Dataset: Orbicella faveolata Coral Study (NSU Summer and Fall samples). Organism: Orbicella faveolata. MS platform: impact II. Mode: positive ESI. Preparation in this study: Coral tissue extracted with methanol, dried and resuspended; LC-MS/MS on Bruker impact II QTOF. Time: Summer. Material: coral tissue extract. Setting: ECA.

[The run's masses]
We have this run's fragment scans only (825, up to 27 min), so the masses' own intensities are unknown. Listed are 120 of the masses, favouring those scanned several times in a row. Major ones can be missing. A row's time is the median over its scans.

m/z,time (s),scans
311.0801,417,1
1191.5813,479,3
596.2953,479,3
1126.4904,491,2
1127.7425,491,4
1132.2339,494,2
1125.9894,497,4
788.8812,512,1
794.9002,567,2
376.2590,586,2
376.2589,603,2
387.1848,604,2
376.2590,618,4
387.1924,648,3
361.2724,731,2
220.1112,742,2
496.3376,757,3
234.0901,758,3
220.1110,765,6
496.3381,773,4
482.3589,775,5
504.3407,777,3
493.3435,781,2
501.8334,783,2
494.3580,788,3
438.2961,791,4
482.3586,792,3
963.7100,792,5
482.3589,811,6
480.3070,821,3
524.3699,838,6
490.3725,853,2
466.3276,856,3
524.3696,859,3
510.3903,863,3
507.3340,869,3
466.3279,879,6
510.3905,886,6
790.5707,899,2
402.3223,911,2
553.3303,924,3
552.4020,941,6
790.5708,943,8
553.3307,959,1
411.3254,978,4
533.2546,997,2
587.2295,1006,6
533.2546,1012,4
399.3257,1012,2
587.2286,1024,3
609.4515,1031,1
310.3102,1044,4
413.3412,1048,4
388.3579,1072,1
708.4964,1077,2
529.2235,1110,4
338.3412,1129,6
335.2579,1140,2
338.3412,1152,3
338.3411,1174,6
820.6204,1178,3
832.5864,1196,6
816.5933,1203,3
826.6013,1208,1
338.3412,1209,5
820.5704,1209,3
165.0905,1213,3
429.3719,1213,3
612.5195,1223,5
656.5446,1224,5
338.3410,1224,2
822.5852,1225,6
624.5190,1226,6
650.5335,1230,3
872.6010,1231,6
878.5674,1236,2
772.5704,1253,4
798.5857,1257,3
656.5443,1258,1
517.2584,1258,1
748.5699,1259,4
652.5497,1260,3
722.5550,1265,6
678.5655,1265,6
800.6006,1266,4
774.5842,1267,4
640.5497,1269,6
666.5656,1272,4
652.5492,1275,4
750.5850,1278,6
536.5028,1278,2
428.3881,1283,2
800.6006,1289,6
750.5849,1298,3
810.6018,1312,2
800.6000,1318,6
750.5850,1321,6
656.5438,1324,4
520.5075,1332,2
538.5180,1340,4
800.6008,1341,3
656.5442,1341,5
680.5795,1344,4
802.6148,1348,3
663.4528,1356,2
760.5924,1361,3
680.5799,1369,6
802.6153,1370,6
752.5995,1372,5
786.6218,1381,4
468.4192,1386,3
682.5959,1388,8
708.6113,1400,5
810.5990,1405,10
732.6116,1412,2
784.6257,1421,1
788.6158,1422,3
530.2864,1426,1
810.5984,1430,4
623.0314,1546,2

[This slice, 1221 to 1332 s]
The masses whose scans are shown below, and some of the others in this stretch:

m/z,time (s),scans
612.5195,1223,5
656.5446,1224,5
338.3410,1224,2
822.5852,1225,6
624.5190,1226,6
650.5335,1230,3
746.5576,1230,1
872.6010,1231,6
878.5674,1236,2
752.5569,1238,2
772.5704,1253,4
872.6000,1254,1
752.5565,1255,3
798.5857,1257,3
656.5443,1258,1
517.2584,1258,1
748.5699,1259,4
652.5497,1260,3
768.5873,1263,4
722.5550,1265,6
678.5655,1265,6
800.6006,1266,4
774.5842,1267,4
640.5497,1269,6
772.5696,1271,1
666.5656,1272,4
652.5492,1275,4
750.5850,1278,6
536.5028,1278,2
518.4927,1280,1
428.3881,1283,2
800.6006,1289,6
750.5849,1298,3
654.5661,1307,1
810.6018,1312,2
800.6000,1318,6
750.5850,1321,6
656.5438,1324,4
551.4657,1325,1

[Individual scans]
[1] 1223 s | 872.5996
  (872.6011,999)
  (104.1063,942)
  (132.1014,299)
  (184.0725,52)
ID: Tentative composition C54H82NO8+.
Peak formulas, by exact mass:
- 104.1063: C5H14NO+
- 132.1014: C6H14NO2+
- 872.6011: C54H82NO8+ (precursor)

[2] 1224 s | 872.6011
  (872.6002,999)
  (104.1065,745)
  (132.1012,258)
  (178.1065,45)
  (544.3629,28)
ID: Tentative composition C54H82NO8+.
Peak formulas, by exact mass:
- 104.1065: C5H14NO+
- 132.1012: C6H14NO2+
- 178.1065: C7H16NO4+
- 872.6002: C54H82NO8+ (precursor)

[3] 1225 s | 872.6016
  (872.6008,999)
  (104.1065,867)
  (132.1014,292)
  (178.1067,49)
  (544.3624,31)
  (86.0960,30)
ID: Tentative composition C54H82NO8+.
Peak formulas, by exact mass:
- 104.1065: C5H14NO+
- 132.1014: C6H14NO2+
- 178.1067: C7H16NO4+
- 872.6008: C54H82NO8+ (precursor)

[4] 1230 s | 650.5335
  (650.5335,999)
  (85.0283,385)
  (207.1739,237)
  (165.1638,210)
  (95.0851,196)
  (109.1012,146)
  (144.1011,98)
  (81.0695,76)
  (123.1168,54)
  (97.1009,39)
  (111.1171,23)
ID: Formula only (level 4): ion C39H72NO6+; adduct uncertain.
Peak formulas, by exact mass:
- 81.0695: C6H9+
- 85.0283: C4H5O2+
- 95.0851: C7H11+
- 97.1009: C7H13+
- 109.1012: C8H13+
- 111.1171: C8H15+
- 123.1168: C9H15+
- 165.1638: C12H21+
- 207.1739: C14H23O+
- 650.5335: C39H72NO6+ (precursor)

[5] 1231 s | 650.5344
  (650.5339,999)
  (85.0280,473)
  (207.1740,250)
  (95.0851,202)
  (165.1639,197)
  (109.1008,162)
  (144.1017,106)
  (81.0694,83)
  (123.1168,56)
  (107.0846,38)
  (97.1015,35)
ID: Tentative formulas, best first: C39H72NO6+, score 0.88. Under C39H72NO6+: assigned ions: 207.1740 C14H23O+, 165.1639 C12H21+, 123.1168 C9H15+, 109.1008 C8H13+, 107.0846 C8H11+, 97.1015 C7H13+, 95.0851 C7H11+, 85.0280 C4H5O2+, 81.0694 C6H9+.

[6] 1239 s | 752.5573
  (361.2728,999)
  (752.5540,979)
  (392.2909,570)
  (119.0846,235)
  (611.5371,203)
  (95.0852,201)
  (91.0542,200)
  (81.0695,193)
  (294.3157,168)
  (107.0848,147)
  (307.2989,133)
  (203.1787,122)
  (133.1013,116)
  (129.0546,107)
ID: C43H79NO7P+; most likely C43H78NO7P as [M+H]+. No structure assigned. Estimated probability 0.96. Class: Glycerophospholipids.
Peak formulas, by exact mass:
- 81.0695: C6H9+
- 91.0542: C7H7+
- 95.0852: C7H11+
- 107.0848: C8H11+
- 119.0846: C9H11+
- 129.0546: C6H9O3+
- 133.1013: C10H13+
- 203.1787: C15H23+
- 294.3157: C20H40N+
- 307.2989: C21H39O+
- 361.2728: C23H37O3+
- 392.2909: C20H43NO4P+
- 611.5371: C41H71O3+
- 752.5540: C43H79NO7P+ (precursor)

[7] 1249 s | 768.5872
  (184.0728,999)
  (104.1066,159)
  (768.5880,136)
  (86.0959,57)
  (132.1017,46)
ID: Lipid PC O-36:4 (C44H82NO7P, [M+H]+); chains and positions are not fixed. Estimated probability 0.91.
Peak formulas, by exact mass:
- 86.0959: C5H12N+
- 104.1066: C5H14NO+
- 132.1017: C6H14NO2+
- 768.5880: C44H83NO7P+ (precursor)

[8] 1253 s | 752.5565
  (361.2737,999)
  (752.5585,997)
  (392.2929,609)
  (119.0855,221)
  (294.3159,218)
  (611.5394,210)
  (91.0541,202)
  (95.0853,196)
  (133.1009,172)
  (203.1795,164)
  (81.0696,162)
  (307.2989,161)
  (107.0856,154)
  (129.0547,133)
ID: Lipid PE O-38:5 (C43H78NO7P, [M+H]+); chains and positions are not fixed. Estimated probability 0.92.
Peak formulas, by exact mass:
- 81.0696: C6H9+
- 91.0541: C7H7+
- 95.0853: C7H11+
- 107.0856: C8H11+
- 119.0855: C9H11+
- 129.0547: C6H9O3+
- 133.1009: C10H13+
- 203.1795: C15H23+
- 307.2989: C21H39O+
- 361.2737: C23H37O3+
- 392.2929: C27H38NO+
- 611.5394: C41H71O3+
- 752.5585: C43H79NO7P+ (precursor)

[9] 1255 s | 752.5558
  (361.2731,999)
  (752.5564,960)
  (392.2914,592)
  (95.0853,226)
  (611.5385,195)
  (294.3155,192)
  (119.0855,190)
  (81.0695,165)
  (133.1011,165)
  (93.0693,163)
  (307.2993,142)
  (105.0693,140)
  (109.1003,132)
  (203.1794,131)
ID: C43H79NO7P+; most likely C43H78NO7P as [M+H]+. No structure assigned. Estimated probability 0.93. Class: Glycerophospholipids.
Peak formulas, by exact mass:
- 81.0695: C6H9+
- 93.0693: C7H9+
- 95.0853: C7H11+
- 105.0693: C8H9+
- 109.1003: C8H13+
- 119.0855: C9H11+
- 133.1011: C10H13+
- 203.1794: C15H23+
- 294.3155: C20H40N+
- 307.2993: C21H39O+
- 361.2731: C23H37O3+
- 392.2914: C20H43NO4P+
- 611.5385: C41H71O3+
- 752.5564: C43H79NO7P+ (precursor)

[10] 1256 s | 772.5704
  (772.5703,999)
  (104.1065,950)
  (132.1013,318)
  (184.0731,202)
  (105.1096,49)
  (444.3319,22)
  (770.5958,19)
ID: Tentative composition C46H78NO8+.
Peak formulas, by exact mass:
- 104.1065: C5H14NO+
- 132.1013: C6H14NO2+
- 772.5703: C46H78NO8+ (precursor)

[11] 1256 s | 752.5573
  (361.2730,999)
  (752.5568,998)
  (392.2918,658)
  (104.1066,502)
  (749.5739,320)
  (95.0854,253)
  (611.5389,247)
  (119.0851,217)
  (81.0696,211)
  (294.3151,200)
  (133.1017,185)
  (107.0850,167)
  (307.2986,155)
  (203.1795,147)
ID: C43H79NO7P+; most likely C43H78NO7P as [M+H]+. No structure assigned. Estimated probability 0.96. Class: Glycerophospholipids.
Peak formulas, by exact mass:
- 81.0696: C6H9+
- 95.0854: C7H11+
- 104.1066: C5H14NO+
- 107.0850: C8H11+
- 119.0851: C9H11+
- 133.1017: C10H13+
- 203.1795: C15H23+
- 294.3151: C20H40N+
- 307.2986: C21H39O+
- 361.2730: C23H37O3+
- 611.5389: C41H71O3+
- 752.5568: C43H79NO7P+ (precursor)

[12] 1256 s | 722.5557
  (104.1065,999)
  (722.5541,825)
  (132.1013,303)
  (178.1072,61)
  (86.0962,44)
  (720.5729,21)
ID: C42H76NO8+; most likely C42H75NO8 as [M+H]+. No structure assigned. Estimated probability 0.98. Class: Glycerolipids.
Peak formulas, by exact mass:
- 86.0962: C5H12N+
- 104.1065: C5H14NO+
- 132.1013: C6H14NO2+
- 178.1072: C7H16NO4+
- 722.5541: C42H76NO8+ (precursor)

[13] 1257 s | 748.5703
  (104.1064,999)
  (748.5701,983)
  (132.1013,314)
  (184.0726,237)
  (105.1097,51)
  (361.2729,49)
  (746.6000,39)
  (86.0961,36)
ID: Tentative composition C44H78NO8+.
Peak formulas, by exact mass:
- 104.1064: C5H14NO+
- 132.1013: C6H14NO2+
- 361.2729: C23H37O3+
- 748.5701: C44H78NO8+ (precursor)

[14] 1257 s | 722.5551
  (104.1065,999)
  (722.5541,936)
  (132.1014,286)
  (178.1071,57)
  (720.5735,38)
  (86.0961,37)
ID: C42H76NO8+; most likely C42H75NO8 as [M+H]+. No structure assigned. Estimated probability 0.98. Class: Glycerolipids.
Peak formulas, by exact mass:
- 104.1065: C5H14NO+
- 132.1014: C6H14NO2+
- 178.1071: C7H16NO4+
- 722.5541: C42H76NO8+ (precursor)

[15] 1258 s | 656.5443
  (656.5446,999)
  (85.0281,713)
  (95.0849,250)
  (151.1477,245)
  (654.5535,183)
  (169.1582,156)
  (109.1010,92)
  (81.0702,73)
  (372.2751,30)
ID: Level 4: C38H73NO7 | [M+H]+.
Peak formulas, by exact mass:
- 81.0702: C6H9+
- 85.0281: C4H5O2+
- 95.0849: C7H11+
- 109.1010: C8H13+
- 151.1477: C11H19+
- 169.1582: C11H21O+
- 656.5446: C38H74NO7+ (precursor)

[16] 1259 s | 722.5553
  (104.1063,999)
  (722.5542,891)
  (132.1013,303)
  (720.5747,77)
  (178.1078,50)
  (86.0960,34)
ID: C42H76NO8+; most likely C42H75NO8 as [M+H]+. No structure assigned. Estimated probability 0.98. Class: Glycerolipids.
Peak formulas, by exact mass:
- 104.1063: C5H14NO+
- 132.1013: C6H14NO2+
- 722.5542: C42H76NO8+ (precursor)

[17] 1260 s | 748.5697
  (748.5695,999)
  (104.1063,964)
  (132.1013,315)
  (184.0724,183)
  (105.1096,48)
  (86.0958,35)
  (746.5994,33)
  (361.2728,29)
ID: Tentative composition C44H78NO8+.
Peak formulas, by exact mass:
- 104.1063: C5H14NO+
- 132.1013: C6H14NO2+
- 748.5695: C44H78NO8+ (precursor)

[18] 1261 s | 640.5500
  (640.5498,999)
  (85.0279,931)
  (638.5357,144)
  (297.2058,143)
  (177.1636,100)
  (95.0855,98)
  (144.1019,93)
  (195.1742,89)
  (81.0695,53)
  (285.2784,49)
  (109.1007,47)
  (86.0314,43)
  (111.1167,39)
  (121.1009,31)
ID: Precursor ion composition C38H74NO6+; no structure assigned.
Peak formulas, by exact mass:
- 81.0695: C6H9+
- 85.0279: C4H5O2+
- 95.0855: C7H11+
- 109.1007: C8H13+
- 111.1167: C8H15+
- 177.1636: C13H21+
- 195.1742: C13H23O+
- 285.2784: C18H37O2+
- 297.2058: C17H29O4+
- 640.5498: C38H74NO6+ (precursor)

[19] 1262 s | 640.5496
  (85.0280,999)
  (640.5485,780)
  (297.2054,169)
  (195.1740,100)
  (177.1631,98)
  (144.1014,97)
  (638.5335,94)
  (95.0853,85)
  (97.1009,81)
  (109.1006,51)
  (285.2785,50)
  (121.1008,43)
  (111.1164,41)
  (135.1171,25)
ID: Precursor ion composition C38H74NO6+; no structure assigned.
Peak formulas, by exact mass:
- 85.0280: C4H5O2+
- 95.0853: C7H11+
- 97.1009: C7H13+
- 109.1006: C8H13+
- 111.1164: C8H15+
- 121.1008: C9H13+
- 177.1631: C13H21+
- 195.1740: C13H23O+
- 285.2785: C18H37O2+
- 297.2054: C17H29O4+
- 640.5485: C38H74NO6+ (precursor)

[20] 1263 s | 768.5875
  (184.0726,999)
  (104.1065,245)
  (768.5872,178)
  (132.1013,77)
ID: Level 3: PC O-36:4 | C44H82NO7P | [M+H]+.
Peak formulas, by exact mass:
- 104.1065: C5H14NO+
- 132.1013: C6H14NO2+
- 768.5872: C44H83NO7P+ (precursor)

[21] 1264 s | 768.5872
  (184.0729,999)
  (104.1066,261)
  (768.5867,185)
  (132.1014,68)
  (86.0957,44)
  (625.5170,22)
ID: ether phosphatidylcholine; PC O-36:4; C44H82NO7P; [M+H]+. Only the total of carbons and double bonds is known.
Peak formulas, by exact mass:
- 86.0957: C5H12N+
- 104.1066: C5H14NO+
- 132.1014: C6H14NO2+
- 768.5867: C44H83NO7P+ (precursor)

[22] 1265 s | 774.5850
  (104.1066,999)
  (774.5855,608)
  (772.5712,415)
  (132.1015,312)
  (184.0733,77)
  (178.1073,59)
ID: Tentative composition C46H80NO8+.
Peak formulas, by exact mass:
- 104.1066: C5H14NO+
- 132.1015: C6H14NO2+
- 178.1073: C7H16NO4+
- 774.5855: C46H80NO8+ (precursor)

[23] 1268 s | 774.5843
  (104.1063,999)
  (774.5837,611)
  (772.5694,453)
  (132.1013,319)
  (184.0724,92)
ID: Tentative composition C46H80NO8+.
Peak formulas, by exact mass:
- 104.1063: C5H14NO+
- 132.1013: C6H14NO2+
- 774.5837: C46H80NO8+ (precursor)

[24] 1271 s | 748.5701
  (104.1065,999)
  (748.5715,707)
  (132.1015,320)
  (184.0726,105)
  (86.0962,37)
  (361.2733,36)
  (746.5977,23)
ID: Tentative composition C44H78NO8+.
Peak formulas, by exact mass:
- 104.1065: C5H14NO+
- 132.1015: C6H14NO2+
- 748.5715: C44H78NO8+ (precursor)

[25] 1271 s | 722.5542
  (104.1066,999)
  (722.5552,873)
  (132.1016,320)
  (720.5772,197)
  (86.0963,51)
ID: C42H76NO8+; most likely C42H75NO8 as [M+H]+. No structure assigned. Estimated probability 0.98. Class: Glycerolipids.
Peak formulas, by exact mass:
- 86.0963: C5H12N+
- 104.1066: C5H14NO+
- 132.1016: C6H14NO2+
- 722.5552: C42H76NO8+ (precursor)

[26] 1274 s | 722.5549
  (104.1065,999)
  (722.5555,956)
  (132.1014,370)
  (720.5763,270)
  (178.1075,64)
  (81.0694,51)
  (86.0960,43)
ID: C42H76NO8+; most likely C42H75NO8 as [M+H]+. No structure assigned. Estimated probability 0.98. Class: Glycerolipids.
Peak formulas, by exact mass:
- 81.0694: C6H9+
- 86.0960: C5H12N+
- 104.1065: C5H14NO+
- 132.1014: C6H14NO2+
- 178.1075: C7H16NO4+
- 722.5555: C42H76NO8+ (precursor)

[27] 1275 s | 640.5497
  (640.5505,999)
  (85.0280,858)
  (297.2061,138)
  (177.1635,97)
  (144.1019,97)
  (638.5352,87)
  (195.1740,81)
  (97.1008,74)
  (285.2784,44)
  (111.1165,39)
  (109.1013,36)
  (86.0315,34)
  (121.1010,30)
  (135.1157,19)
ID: Level 4: C38H74NO6+.
Peak formulas, by exact mass:
- 85.0280: C4H5O2+
- 97.1008: C7H13+
- 109.1013: C8H13+
- 111.1165: C8H15+
- 177.1635: C13H21+
- 195.1740: C13H23O+
- 285.2784: C18H37O2+
- 297.2061: C17H29O4+
- 640.5505: C38H74NO6+ (precursor)

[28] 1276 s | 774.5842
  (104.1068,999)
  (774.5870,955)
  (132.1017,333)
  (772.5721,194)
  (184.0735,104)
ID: Tentative composition C46H80NO8+.
Peak formulas, by exact mass:
- 104.1068: C5H14NO+
- 132.1017: C6H14NO2+
- 774.5870: C46H80NO8+ (precursor)

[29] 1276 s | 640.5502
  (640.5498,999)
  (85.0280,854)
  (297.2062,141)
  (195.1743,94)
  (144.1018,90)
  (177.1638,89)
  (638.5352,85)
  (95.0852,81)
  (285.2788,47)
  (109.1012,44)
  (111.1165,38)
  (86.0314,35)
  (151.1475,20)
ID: Precursor ion composition C38H74NO6+; no structure assigned.
Peak formulas, by exact mass:
- 85.0280: C4H5O2+
- 95.0852: C7H11+
- 109.1012: C8H13+
- 111.1165: C8H15+
- 177.1638: C13H21+
- 195.1743: C13H23O+
- 285.2788: C18H37O2+
- 297.2062: C17H29O4+
- 640.5498: C38H74NO6+ (precursor)

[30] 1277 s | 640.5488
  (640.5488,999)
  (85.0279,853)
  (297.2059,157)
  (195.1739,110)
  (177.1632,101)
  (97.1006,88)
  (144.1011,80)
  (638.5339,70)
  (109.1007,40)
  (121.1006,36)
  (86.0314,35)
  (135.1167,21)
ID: Formula only (level 4): ion C38H74NO6+; adduct uncertain.
Peak formulas, by exact mass:
- 85.0279: C4H5O2+
- 97.1006: C7H13+
- 109.1007: C8H13+
- 121.1006: C9H13+
- 177.1632: C13H21+
- 195.1739: C13H23O+
- 297.2059: C17H29O4+
- 640.5488: C38H74NO6+ (precursor)

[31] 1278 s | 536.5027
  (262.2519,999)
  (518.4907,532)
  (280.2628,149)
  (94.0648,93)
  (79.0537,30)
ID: C34H66NO3+; most likely C34H65NO3 as [M+H]+. No structure assigned. Estimated probability 0.98. Class: Sphingolipids.
Peak formulas, by exact mass:
- 94.0648: C6H8N+
- 262.2519: C18H32N+
- 280.2628: C18H34NO+
- 518.4907: C34H64NO2+ loss of H2O

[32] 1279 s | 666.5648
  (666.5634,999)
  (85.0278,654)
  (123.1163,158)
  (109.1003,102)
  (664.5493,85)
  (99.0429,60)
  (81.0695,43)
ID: Precursor ion composition C40H76NO6+; no structure assigned.
Peak formulas, by exact mass:
- 81.0695: C6H9+
- 85.0278: C4H5O2+
- 99.0429: C5H7O2+
- 109.1003: C8H13+
- 123.1163: C9H15+
- 666.5634: C40H76NO6+ (precursor)

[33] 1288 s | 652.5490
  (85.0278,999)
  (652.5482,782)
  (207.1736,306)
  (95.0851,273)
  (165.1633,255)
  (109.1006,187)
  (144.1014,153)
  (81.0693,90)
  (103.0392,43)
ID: Level 4: C39H74NO6+.
Peak formulas, by exact mass:
- 81.0693: C6H9+
- 85.0278: C4H5O2+
- 95.0851: C7H11+
- 103.0392: C4H7O3+
- 109.1006: C8H13+
- 165.1633: C12H21+
- 207.1736: C14H23O+
- 652.5482: C39H74NO6+ (precursor)

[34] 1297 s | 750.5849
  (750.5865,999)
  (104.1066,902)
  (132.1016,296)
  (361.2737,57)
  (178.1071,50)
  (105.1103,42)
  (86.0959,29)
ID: Ion formula C44H80NO8+; adduct and structure open. Estimated probability 0.99. Class: Glycerolipids.
Peak formulas, by exact mass:
- 104.1066: C5H14NO+
- 132.1016: C6H14NO2+
- 178.1071: C7H16NO4+
- 361.2737: C23H37O3+
- 750.5865: C44H80NO8+ (precursor)

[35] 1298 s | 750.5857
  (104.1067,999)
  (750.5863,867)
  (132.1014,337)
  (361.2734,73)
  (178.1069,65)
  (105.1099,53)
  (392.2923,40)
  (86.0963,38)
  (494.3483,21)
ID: Ion formula C44H80NO8+; adduct and structure open. Estimated probability 0.99. Class: Glycerolipids.
Peak formulas, by exact mass:
- 104.1067: C5H14NO+
- 132.1014: C6H14NO2+
- 178.1069: C7H16NO4+
- 361.2734: C23H37O3+
- 392.2923: C27H38NO+
- 750.5863: C44H80NO8+ (precursor)

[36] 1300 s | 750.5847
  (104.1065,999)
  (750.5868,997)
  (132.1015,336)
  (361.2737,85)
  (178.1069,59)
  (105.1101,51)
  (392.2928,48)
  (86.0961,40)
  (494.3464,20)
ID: Ion formula C44H80NO8+; adduct and structure open. Estimated probability 0.99.
Peak formulas, by exact mass:
- 86.0961: C5H12N+
- 104.1065: C5H14NO+
- 132.1015: C6H14NO2+
- 178.1069: C7H16NO4+
- 361.2737: C23H37O3+
- 392.2928: C27H38NO+
- 750.5868: C44H80NO8+ (precursor)

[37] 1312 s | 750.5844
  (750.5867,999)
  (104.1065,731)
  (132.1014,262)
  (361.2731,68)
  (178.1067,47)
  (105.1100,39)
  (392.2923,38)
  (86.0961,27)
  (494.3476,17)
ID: Ion formula C44H80NO8+; adduct and structure open. Estimated probability 0.99. Class: Glycerolipids.
Peak formulas, by exact mass:
- 104.1065: C5H14NO+
- 132.1014: C6H14NO2+
- 178.1067: C7H16NO4+
- 361.2731: C23H37O3+
- 392.2923: C27H38NO+
- 750.5867: C44H80NO8+ (precursor)

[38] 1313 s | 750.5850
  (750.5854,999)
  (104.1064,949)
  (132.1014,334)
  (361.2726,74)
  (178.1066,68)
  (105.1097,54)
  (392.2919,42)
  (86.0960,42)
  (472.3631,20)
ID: Ion formula C44H80NO8+; adduct and structure open. Estimated probability 0.99. Class: Glycerolipids.
Peak formulas, by exact mass:
- 86.0960: C5H12N+
- 104.1064: C5H14NO+
- 132.1014: C6H14NO2+
- 178.1066: C7H16NO4+
- 361.2726: C23H37O3+
- 392.2919: C27H38NO+
- 750.5854: C44H80NO8+ (precursor)

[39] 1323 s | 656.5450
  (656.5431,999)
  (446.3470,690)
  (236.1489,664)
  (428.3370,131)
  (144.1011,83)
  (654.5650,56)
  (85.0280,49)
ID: Lipid: DGTS 28:0 (C38H73NO7, [M+H]+).
Peak formulas, by exact mass:
- 85.0280: C4H5O2+
- 144.1011: C7H14NO2+
- 236.1489: C10H22NO5+
- 428.3370: C24H46NO5+
- 446.3470: C24H48NO6+
- 656.5431: C38H74NO7+ (precursor)

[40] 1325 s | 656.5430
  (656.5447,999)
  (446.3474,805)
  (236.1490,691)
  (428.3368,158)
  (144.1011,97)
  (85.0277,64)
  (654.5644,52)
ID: DGTS or DGTA betaine lipid; DGTS 28:0; C38H73NO7; [M+H]+. Only the total of carbons and double bonds is known.
Peak formulas, by exact mass:
- 85.0277: C4H5O2+
- 144.1011: C7H14NO2+
- 236.1490: C10H22NO5+
- 428.3368: C24H46NO5+
- 446.3474: C24H48NO6+
- 656.5447: C38H74NO7+ (precursor)

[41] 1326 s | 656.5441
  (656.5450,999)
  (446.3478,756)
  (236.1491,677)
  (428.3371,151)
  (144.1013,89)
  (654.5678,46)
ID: Lipid: DGTS 28:0 (C38H73NO7, [M+H]+).
Peak formulas, by exact mass:
- 144.1013: C7H14NO2+
- 236.1491: C10H22NO5+
- 428.3371: C24H46NO5+
- 446.3478: C24H48NO6+
- 656.5450: C38H74NO7+ (precursor)

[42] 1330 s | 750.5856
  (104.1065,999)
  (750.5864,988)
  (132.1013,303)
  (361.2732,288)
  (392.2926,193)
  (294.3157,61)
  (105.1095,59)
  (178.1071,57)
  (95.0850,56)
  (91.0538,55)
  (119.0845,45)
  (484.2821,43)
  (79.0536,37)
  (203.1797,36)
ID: C44H80NO8+; most likely C44H79NO8 as [M+H]+. No structure assigned. Estimated probability 0.82. Class: Glycerolipids.
Peak formulas, by exact mass:
- 91.0538: C7H7+
- 95.0850: C7H11+
- 104.1065: C5H14NO+
- 119.0845: C9H11+
- 132.1013: C6H14NO2+
- 178.1071: C7H16NO4+
- 294.3157: C20H40N+
- 361.2732: C23H37O3+
- 392.2926: C27H38NO+
- 750.5864: C44H80NO8+ (precursor)

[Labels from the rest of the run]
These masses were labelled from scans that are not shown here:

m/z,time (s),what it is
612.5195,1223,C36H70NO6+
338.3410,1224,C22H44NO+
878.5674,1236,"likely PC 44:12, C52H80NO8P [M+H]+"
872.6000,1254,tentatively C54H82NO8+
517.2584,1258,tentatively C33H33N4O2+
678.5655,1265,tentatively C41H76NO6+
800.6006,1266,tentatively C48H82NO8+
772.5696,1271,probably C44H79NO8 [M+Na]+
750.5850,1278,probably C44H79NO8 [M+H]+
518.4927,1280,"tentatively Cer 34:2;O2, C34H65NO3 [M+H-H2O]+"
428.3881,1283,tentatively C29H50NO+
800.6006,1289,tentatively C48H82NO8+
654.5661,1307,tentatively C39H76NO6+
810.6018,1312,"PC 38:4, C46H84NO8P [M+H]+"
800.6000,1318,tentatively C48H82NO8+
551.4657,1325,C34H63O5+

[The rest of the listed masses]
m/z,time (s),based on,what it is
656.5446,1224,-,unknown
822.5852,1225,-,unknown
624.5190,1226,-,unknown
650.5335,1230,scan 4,C39H72NO6+
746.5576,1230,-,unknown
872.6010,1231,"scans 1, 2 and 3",tentatively C54H82NO8+
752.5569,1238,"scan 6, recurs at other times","probably C43H78NO7P [M+H]+ (perhaps background, or a peak's tail)"
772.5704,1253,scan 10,tentatively C46H78NO8+
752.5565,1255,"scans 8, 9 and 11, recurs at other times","PE O-38:5, C43H78NO7P [M+H]+ (perhaps background, or a peak's tail)"
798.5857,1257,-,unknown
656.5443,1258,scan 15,probably C38H73NO7 [M+H]+
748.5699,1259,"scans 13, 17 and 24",tentatively C44H78NO8+
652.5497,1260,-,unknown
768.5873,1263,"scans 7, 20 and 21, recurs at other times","PC O-36:4, C44H82NO7P [M+H]+ (perhaps background, or a peak's tail)"
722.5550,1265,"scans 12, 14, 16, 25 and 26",probably C42H75NO8 [M+H]+
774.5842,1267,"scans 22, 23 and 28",tentatively C46H80NO8+
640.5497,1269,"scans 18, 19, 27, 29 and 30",C38H74NO6+
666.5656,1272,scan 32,C40H76NO6+
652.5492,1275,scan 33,C39H74NO6+
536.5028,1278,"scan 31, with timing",probably [M+H]+ of the molecule that gives 518.4927 (tentatively Cer 34:2;O2)
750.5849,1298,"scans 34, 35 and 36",C44H80NO8+
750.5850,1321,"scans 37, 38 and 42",probably C44H79NO8 [M+H]+
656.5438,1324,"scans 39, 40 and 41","DGTS 28:0, C38H73NO7 [M+H]+"

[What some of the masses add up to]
- At 1280 s, 2 masses probably come from one molecule, tentatively Cer 34:2;O2 (C34H65NO3): 518.4927 [M+H-H2O]+ and 536.5028 [M+H]+.